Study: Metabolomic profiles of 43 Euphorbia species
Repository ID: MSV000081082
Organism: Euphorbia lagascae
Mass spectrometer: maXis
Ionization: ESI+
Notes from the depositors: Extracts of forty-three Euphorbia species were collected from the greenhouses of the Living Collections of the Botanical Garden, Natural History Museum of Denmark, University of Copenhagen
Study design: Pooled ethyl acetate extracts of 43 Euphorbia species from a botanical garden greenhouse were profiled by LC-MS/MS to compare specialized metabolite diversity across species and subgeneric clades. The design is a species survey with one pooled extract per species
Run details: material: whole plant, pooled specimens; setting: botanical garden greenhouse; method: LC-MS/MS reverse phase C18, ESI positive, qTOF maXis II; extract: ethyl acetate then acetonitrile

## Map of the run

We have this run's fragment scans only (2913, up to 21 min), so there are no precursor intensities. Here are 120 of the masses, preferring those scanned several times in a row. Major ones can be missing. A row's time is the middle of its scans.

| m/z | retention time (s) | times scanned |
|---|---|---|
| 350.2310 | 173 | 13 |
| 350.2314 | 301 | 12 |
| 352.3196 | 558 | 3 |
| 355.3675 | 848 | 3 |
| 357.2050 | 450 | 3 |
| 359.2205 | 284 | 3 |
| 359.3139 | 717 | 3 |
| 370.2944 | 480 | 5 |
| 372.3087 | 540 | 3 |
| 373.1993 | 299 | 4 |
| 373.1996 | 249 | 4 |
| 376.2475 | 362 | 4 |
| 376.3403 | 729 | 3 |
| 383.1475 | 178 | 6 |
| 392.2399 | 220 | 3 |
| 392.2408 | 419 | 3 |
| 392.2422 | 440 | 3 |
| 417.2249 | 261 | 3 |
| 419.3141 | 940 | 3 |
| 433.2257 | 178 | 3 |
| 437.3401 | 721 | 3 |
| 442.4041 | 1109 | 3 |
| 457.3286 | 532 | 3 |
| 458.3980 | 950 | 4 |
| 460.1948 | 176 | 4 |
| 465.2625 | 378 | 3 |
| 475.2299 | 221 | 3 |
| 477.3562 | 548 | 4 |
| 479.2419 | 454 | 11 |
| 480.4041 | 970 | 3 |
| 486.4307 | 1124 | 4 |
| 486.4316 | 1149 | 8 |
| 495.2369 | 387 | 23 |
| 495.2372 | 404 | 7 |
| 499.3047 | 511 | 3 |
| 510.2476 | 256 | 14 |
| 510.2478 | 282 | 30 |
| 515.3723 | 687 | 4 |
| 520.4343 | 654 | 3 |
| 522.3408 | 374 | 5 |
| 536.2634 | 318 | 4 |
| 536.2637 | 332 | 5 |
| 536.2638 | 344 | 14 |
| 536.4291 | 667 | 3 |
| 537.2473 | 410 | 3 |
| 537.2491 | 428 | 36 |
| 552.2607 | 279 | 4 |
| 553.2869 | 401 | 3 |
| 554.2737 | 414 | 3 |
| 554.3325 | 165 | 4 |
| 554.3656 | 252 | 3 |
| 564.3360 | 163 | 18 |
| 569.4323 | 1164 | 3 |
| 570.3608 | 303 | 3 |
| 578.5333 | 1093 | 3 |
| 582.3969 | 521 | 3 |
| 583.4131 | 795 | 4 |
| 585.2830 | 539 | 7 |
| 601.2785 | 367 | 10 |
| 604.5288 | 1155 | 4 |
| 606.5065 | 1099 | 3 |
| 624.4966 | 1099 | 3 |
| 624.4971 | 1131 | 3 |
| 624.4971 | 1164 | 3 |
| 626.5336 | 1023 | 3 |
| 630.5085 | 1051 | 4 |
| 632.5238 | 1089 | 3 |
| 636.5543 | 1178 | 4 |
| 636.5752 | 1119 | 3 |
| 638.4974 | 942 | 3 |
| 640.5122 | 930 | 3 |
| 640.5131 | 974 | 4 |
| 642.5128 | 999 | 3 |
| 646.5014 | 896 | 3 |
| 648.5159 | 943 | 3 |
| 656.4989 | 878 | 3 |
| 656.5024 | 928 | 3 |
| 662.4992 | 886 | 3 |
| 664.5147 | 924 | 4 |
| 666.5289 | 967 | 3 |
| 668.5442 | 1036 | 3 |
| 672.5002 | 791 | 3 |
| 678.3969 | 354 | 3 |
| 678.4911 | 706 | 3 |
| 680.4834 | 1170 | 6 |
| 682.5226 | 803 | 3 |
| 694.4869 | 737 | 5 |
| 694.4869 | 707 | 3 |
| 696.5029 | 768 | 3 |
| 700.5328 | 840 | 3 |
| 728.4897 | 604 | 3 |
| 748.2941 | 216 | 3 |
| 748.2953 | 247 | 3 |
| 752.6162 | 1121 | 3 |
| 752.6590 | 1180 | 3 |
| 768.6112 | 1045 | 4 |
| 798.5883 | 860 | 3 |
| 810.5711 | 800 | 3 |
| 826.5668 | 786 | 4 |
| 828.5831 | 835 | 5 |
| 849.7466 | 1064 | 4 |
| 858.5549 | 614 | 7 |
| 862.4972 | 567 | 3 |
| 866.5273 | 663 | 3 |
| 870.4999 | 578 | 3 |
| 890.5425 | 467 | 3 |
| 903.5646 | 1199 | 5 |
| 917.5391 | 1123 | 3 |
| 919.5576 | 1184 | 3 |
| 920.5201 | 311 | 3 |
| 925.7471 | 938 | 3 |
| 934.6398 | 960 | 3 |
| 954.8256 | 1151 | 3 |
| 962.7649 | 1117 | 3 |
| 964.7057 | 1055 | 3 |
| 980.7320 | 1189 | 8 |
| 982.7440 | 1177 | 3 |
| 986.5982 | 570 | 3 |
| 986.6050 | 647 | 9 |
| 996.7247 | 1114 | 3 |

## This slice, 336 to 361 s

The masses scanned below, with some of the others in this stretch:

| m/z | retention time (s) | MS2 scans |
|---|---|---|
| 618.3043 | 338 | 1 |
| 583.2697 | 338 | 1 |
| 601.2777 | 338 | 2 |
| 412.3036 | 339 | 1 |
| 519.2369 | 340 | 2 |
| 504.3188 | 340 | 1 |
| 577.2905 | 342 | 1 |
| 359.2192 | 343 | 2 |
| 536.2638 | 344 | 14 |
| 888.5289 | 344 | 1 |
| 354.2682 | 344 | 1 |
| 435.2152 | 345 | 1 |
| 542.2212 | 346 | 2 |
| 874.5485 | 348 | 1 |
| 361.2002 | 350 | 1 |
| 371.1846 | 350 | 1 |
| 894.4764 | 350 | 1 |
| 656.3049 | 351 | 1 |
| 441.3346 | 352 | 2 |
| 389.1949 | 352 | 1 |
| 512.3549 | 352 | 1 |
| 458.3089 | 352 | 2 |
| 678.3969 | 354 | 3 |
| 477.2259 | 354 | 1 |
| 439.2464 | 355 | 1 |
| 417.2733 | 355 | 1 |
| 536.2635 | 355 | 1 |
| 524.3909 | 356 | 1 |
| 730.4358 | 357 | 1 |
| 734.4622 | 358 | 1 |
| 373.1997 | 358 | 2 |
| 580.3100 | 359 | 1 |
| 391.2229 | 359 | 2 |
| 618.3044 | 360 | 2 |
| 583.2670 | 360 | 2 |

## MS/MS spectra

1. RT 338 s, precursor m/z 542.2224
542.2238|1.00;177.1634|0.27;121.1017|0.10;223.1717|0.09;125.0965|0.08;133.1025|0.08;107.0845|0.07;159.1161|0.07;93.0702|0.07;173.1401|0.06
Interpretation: By mass alone: 159.1161 C12H15+, 107.0845 C8H11+.

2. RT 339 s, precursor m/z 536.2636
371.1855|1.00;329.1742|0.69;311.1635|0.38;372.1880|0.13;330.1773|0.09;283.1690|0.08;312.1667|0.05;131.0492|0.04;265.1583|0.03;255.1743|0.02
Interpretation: Composition C31H38NO7+; not identified further. Confidence 0.96.
Peak formulas, by exact mass: 311.1635 = C20H23O3+; 329.1742 = C23H23NO+•; 371.1855 = C25H25NO2+•

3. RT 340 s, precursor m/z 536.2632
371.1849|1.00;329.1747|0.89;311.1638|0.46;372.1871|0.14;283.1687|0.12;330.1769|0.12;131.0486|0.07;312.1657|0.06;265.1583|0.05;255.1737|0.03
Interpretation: Composition C31H38NO7+; not identified further. Confidence 0.96.
Peak formulas, by exact mass: 131.0486 = C9H7O+; 283.1687 = C19H23O2+; 311.1638 = C23H21N+•; 329.1747 = C23H23NO+•; 371.1849 = C25H25NO2+•

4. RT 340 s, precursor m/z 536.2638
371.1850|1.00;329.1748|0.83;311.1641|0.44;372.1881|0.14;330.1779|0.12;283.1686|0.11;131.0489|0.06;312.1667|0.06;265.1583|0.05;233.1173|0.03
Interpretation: Composition C31H38NO7+; not identified further. Confidence 0.96.
Peak formulas, by exact mass: 131.0489 = C9H7O+; 283.1686 = C19H23O2+; 311.1641 = C23H21N+•; 329.1748 = C23H23NO+•; 371.1850 = C25H25NO2+•

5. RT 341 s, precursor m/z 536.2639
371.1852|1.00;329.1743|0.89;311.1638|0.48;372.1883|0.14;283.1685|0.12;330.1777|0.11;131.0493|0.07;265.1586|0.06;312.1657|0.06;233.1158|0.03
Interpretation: Composition C31H38NO7+; not identified further. Confidence 0.96.
Peak formulas, by exact mass: 283.1685 = C19H23O2+; 311.1638 = C23H21N+•; 329.1743 = C23H23NO+•; 371.1852 = C25H25NO2+•

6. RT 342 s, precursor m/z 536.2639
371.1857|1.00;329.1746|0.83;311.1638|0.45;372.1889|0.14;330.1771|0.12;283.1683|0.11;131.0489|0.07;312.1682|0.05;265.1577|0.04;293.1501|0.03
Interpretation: Composition C31H38NO7+; not identified further. Confidence 0.96.
Peak formulas, by exact mass: 131.0489 = C9H7O+; 265.1577 = C19H21O+; 283.1683 = C19H23O2+; 311.1638 = C23H21N+•; 329.1746 = C23H23NO+•; 371.1857 = C25H25NO2+•

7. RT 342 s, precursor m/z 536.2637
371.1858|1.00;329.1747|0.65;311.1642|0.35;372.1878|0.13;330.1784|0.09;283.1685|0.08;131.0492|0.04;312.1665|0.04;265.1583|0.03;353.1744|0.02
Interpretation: Composition C31H38NO7+; not identified further. Confidence 0.96.
Peak formulas, by exact mass: 283.1685 = C19H23O2+; 311.1642 = C23H21N+•; 329.1747 = C23H23NO+•; 371.1858 = C25H25NO2+•

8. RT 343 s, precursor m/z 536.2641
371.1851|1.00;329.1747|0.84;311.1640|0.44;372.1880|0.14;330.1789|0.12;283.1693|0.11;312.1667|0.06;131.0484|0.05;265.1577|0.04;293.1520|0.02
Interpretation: Composition C31H38NO7+; not identified further. Confidence 0.96.
Peak formulas, by exact mass: 131.0484 = C9H7O+; 265.1577 = C19H21O+; 311.1640 = C23H21N+•; 329.1747 = C23H23NO+•; 371.1851 = C25H25NO2+•

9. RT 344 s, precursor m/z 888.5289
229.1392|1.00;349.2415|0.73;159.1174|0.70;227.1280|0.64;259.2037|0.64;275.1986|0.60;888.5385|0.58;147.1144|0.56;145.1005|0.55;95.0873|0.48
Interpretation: By mass alone: 145.1005 C11H13+.

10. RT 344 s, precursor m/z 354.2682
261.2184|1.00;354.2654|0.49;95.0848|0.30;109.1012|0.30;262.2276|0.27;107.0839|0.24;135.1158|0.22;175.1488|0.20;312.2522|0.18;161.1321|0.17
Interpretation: By mass alone: 109.1012 C8H13+, 107.0839 C8H11+, 95.0848 C7H11+.

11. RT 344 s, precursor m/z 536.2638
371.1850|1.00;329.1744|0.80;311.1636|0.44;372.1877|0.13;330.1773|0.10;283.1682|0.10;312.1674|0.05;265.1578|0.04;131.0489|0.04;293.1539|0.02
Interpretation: Composition C31H38NO7+; not identified further. Confidence 0.96.
Peak formulas, by exact mass: 265.1578 = C19H21O+; 283.1682 = C19H23O2+; 311.1636 = C23H21N+•; 329.1744 = C23H23NO+•; 371.1850 = C25H25NO2+•

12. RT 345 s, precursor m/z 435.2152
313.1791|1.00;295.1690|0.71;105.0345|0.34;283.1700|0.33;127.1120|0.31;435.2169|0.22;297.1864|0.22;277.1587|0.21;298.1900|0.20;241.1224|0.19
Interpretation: No annotation.

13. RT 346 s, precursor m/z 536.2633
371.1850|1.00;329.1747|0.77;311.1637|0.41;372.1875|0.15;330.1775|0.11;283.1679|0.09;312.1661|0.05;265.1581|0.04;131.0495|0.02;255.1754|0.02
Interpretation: Composition C31H38NO7+; not identified further. Confidence 0.96.
Peak formulas, by exact mass: 265.1581 = C19H21O+; 283.1679 = C19H23O2+; 311.1637 = C23H21N+•; 329.1747 = C23H23NO+•; 371.1850 = C25H25NO2+•

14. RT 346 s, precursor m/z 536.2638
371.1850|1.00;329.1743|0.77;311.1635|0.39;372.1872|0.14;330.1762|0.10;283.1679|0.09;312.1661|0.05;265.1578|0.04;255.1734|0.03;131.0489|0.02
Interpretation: Composition C31H38NO7+; not identified further. Confidence 0.96.
Peak formulas, by exact mass: 265.1578 = C19H21O+; 283.1679 = C19H23O2+; 311.1635 = C20H23O3+; 329.1743 = C23H23NO+•; 371.1850 = C25H25NO2+•

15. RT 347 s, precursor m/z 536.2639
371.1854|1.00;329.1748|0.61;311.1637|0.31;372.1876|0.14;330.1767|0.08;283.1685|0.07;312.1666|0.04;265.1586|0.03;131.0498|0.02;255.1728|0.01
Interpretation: Composition C31H38NO7+; not identified further. Confidence 0.96.
Peak formulas, by exact mass: 283.1685 = C19H23O2+; 311.1637 = C23H21N+•; 329.1748 = C23H23NO+•; 371.1854 = C25H25NO2+•

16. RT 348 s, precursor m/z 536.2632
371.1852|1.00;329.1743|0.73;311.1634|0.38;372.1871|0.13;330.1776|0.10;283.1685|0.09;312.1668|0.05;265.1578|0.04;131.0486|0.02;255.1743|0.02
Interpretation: Composition C31H38NO7+; not identified further. Confidence 0.96.
Peak formulas, by exact mass: 283.1685 = C19H23O2+; 311.1634 = C20H23O3+; 329.1743 = C23H23NO+•; 371.1852 = C25H25NO2+•

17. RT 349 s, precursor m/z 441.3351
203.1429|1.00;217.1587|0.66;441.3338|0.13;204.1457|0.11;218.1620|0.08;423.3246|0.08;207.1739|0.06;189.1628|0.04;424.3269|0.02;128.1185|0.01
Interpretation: Best ion formula, uncertain: C29H45O3+. The call may need more than this one scan.

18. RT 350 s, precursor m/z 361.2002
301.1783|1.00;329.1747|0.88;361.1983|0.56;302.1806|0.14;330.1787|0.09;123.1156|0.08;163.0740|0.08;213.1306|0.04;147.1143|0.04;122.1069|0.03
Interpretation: Likely formula C21H28O5 ([M+H]+, ion C21H29O5+).

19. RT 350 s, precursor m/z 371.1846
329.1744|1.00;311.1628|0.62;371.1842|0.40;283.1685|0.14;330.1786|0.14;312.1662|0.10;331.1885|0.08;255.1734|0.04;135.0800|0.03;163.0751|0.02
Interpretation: Composition C22H27O5+; not identified further. This scan alone may not settle the call.

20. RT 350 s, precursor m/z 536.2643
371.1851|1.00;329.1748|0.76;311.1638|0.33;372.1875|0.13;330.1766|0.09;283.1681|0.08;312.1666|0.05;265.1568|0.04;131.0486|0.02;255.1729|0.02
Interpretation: Composition C31H38NO7+; not identified further. Confidence 0.96.
Peak formulas, by exact mass: 265.1568 = C19H21O+; 283.1681 = C19H23O2+; 311.1638 = C23H21N+•; 329.1748 = C23H23NO+•; 371.1851 = C25H25NO2+•

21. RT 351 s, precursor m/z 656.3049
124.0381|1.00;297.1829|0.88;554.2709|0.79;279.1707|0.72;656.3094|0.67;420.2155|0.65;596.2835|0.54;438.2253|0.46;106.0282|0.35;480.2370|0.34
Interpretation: Neutral losses: C2H4O2 to 596.2835.

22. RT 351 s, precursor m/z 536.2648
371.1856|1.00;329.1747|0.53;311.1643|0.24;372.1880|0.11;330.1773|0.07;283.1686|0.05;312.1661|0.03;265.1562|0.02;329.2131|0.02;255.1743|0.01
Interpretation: Composition C31H38NO7+; not identified further. Confidence 0.96.
Peak formulas, by exact mass: 283.1686 = C19H23O2+; 311.1643 = C23H21N+•; 329.1747 = C23H23NO+•; 371.1856 = C25H25NO2+•

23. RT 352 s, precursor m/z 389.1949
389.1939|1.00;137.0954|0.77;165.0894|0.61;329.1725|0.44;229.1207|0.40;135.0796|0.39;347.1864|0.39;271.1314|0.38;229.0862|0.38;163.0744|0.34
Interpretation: Composition C22H29O6+; not identified further. Confidence 0.92.
Peak formulas, by exact mass: 135.0796 = C9H11O+; 137.0954 = C9H13O+; 163.0744 = C10H11O2+; 165.0894 = C10H13O2+; 229.1207 = C15H17O2+; 271.1314 = C17H19O3+; 329.1725 = C20H25O4+ loss of C2H4O2; 389.1939 = C22H29O6+ (precursor)

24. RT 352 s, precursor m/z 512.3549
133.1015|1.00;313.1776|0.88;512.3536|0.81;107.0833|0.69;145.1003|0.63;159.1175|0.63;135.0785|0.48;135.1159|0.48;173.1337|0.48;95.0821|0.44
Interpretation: By mass alone: 145.1003 C11H13+.

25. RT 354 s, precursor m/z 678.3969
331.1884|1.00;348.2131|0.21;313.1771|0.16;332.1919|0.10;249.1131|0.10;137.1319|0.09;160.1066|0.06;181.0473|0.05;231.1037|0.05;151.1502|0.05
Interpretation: By mass alone: 160.1066 C6H14N3O2+, 137.1319 C10H17+.

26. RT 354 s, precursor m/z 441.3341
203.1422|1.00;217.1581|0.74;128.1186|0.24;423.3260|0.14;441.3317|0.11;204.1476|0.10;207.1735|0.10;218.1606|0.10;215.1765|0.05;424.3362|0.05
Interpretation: Likely formula C29H44O3 ([M+H]+, ion C29H45O3+). Confidence 0.70.
Peak formulas, by exact mass: 203.1422 = C14H19O+; 207.1735 = C14H23O+; 217.1581 = C15H21O+; 441.3317 = C29H45O3+ (precursor)
Possible structures for C29H44O3 [M+H]+ (probability): 0.11 CC1(C)CCC2=C(C1)C1=CCC3C4(C)CCC(O)C(C)(CO)C4CCC3(C)C1(C)CC2=O (in silico); 0.04 CC1(C)CCC2=C(C1)C1(C)CCC3C(C)(CCC4C(C)(C)C(O)C(O)CC34C)C1=CC2=O; 0.85 not listed

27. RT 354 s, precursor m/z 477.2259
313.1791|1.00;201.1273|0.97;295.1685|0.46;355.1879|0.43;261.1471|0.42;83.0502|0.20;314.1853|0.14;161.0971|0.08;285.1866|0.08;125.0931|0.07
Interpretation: Best ion formula, uncertain: C29H33O6+. Confidence 0.52.
Peak formulas, by exact mass: 261.1471 = C16H21O3+; 295.1685 = C20H23O2+; 313.1791 = C20H25O3+; 355.1879 = C22H27O4+

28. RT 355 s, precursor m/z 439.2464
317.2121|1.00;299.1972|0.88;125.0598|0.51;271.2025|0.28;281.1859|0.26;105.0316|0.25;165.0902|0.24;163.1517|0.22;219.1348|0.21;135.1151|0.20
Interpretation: Composition C27H35O5+; not identified further.

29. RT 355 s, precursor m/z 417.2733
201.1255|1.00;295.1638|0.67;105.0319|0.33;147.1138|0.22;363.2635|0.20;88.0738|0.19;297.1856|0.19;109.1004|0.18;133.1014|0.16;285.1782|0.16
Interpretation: By mass alone: 109.1004 C8H13+.

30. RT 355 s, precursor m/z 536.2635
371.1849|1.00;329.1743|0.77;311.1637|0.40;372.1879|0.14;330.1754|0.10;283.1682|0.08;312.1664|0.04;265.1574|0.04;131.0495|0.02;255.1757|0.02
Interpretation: Composition C31H38NO7+; not identified further. Confidence 0.96.
Peak formulas, by exact mass: 283.1682 = C19H23O2+; 311.1637 = C23H21N+•; 329.1743 = C23H23NO+•; 371.1849 = C25H25NO2+•

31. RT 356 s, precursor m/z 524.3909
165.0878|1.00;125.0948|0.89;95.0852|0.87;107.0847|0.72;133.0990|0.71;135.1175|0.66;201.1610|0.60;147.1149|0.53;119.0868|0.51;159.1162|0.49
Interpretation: By mass alone: 159.1162 C12H15+, 107.0847 C8H11+, 95.0852 C7H11+.

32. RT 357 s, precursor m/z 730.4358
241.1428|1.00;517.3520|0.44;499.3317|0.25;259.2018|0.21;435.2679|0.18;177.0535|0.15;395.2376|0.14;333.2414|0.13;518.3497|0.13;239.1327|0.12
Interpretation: Unassigned.

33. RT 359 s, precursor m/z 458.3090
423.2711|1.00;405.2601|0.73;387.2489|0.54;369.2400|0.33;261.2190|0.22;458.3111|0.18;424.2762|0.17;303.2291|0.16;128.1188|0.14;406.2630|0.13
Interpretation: Likely formula C24H40O7 ([M+NH4]+, ion C24H44NO7+). Confidence 0.81.
Peak formulas, by exact mass: 261.2190 = C18H29O+; 369.2400 = C24H33O3+; 387.2489 = C24H35O4+; 405.2601 = C24H37O5+ loss of 2 H2O + NH3; 423.2711 = C24H39O6+ loss of H2O + NH3; 458.3111 = C24H44NO7+ (precursor)

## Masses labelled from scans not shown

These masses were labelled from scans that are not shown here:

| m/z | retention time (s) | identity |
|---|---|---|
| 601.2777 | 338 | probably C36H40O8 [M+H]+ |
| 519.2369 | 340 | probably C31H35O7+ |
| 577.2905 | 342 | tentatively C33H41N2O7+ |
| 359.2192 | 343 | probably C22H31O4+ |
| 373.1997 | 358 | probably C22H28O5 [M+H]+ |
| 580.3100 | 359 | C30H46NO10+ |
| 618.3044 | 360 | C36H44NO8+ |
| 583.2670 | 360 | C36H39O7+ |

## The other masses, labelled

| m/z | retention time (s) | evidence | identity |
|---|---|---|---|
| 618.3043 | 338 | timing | probably [M+NH4]+ of the molecule that gives 601.2777 (C36H40O8) |
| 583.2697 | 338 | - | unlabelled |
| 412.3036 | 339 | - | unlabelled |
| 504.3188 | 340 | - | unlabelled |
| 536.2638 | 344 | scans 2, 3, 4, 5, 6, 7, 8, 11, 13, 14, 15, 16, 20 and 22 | C31H38NO7+ |
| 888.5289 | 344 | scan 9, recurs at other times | unlabelled (perhaps background, or a peak's tail) |
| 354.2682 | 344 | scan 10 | unlabelled |
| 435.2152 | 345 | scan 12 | unlabelled |
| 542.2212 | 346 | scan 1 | unlabelled |
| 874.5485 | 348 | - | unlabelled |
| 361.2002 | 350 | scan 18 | probably C21H28O5 [M+H]+ |
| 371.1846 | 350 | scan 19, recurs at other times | probably C22H27O5+ (perhaps background, or a peak's tail) |
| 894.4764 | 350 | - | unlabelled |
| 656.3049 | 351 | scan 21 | unlabelled |
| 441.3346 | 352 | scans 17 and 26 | probably C29H44O3 [M+H]+ |
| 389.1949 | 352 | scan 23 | C22H29O6+ |
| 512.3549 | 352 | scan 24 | unlabelled |
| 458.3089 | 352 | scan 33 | probably C24H40O7 [M+NH4]+ |
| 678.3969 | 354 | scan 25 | unlabelled |
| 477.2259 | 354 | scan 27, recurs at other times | tentatively C29H33O6+ (perhaps background, or a peak's tail) |
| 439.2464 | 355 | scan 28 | probably C27H35O5+ |
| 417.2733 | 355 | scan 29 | unlabelled |
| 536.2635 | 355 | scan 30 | C31H38NO7+ |
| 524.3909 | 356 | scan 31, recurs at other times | unlabelled (perhaps background, or a peak's tail) |
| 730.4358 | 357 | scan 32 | unlabelled |
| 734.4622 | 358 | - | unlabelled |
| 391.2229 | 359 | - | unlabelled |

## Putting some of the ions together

- At 338 s, 2 masses probably come from one molecule, C36H40O8: 601.2777 [M+H]+ and 618.3043 [M+NH4]+.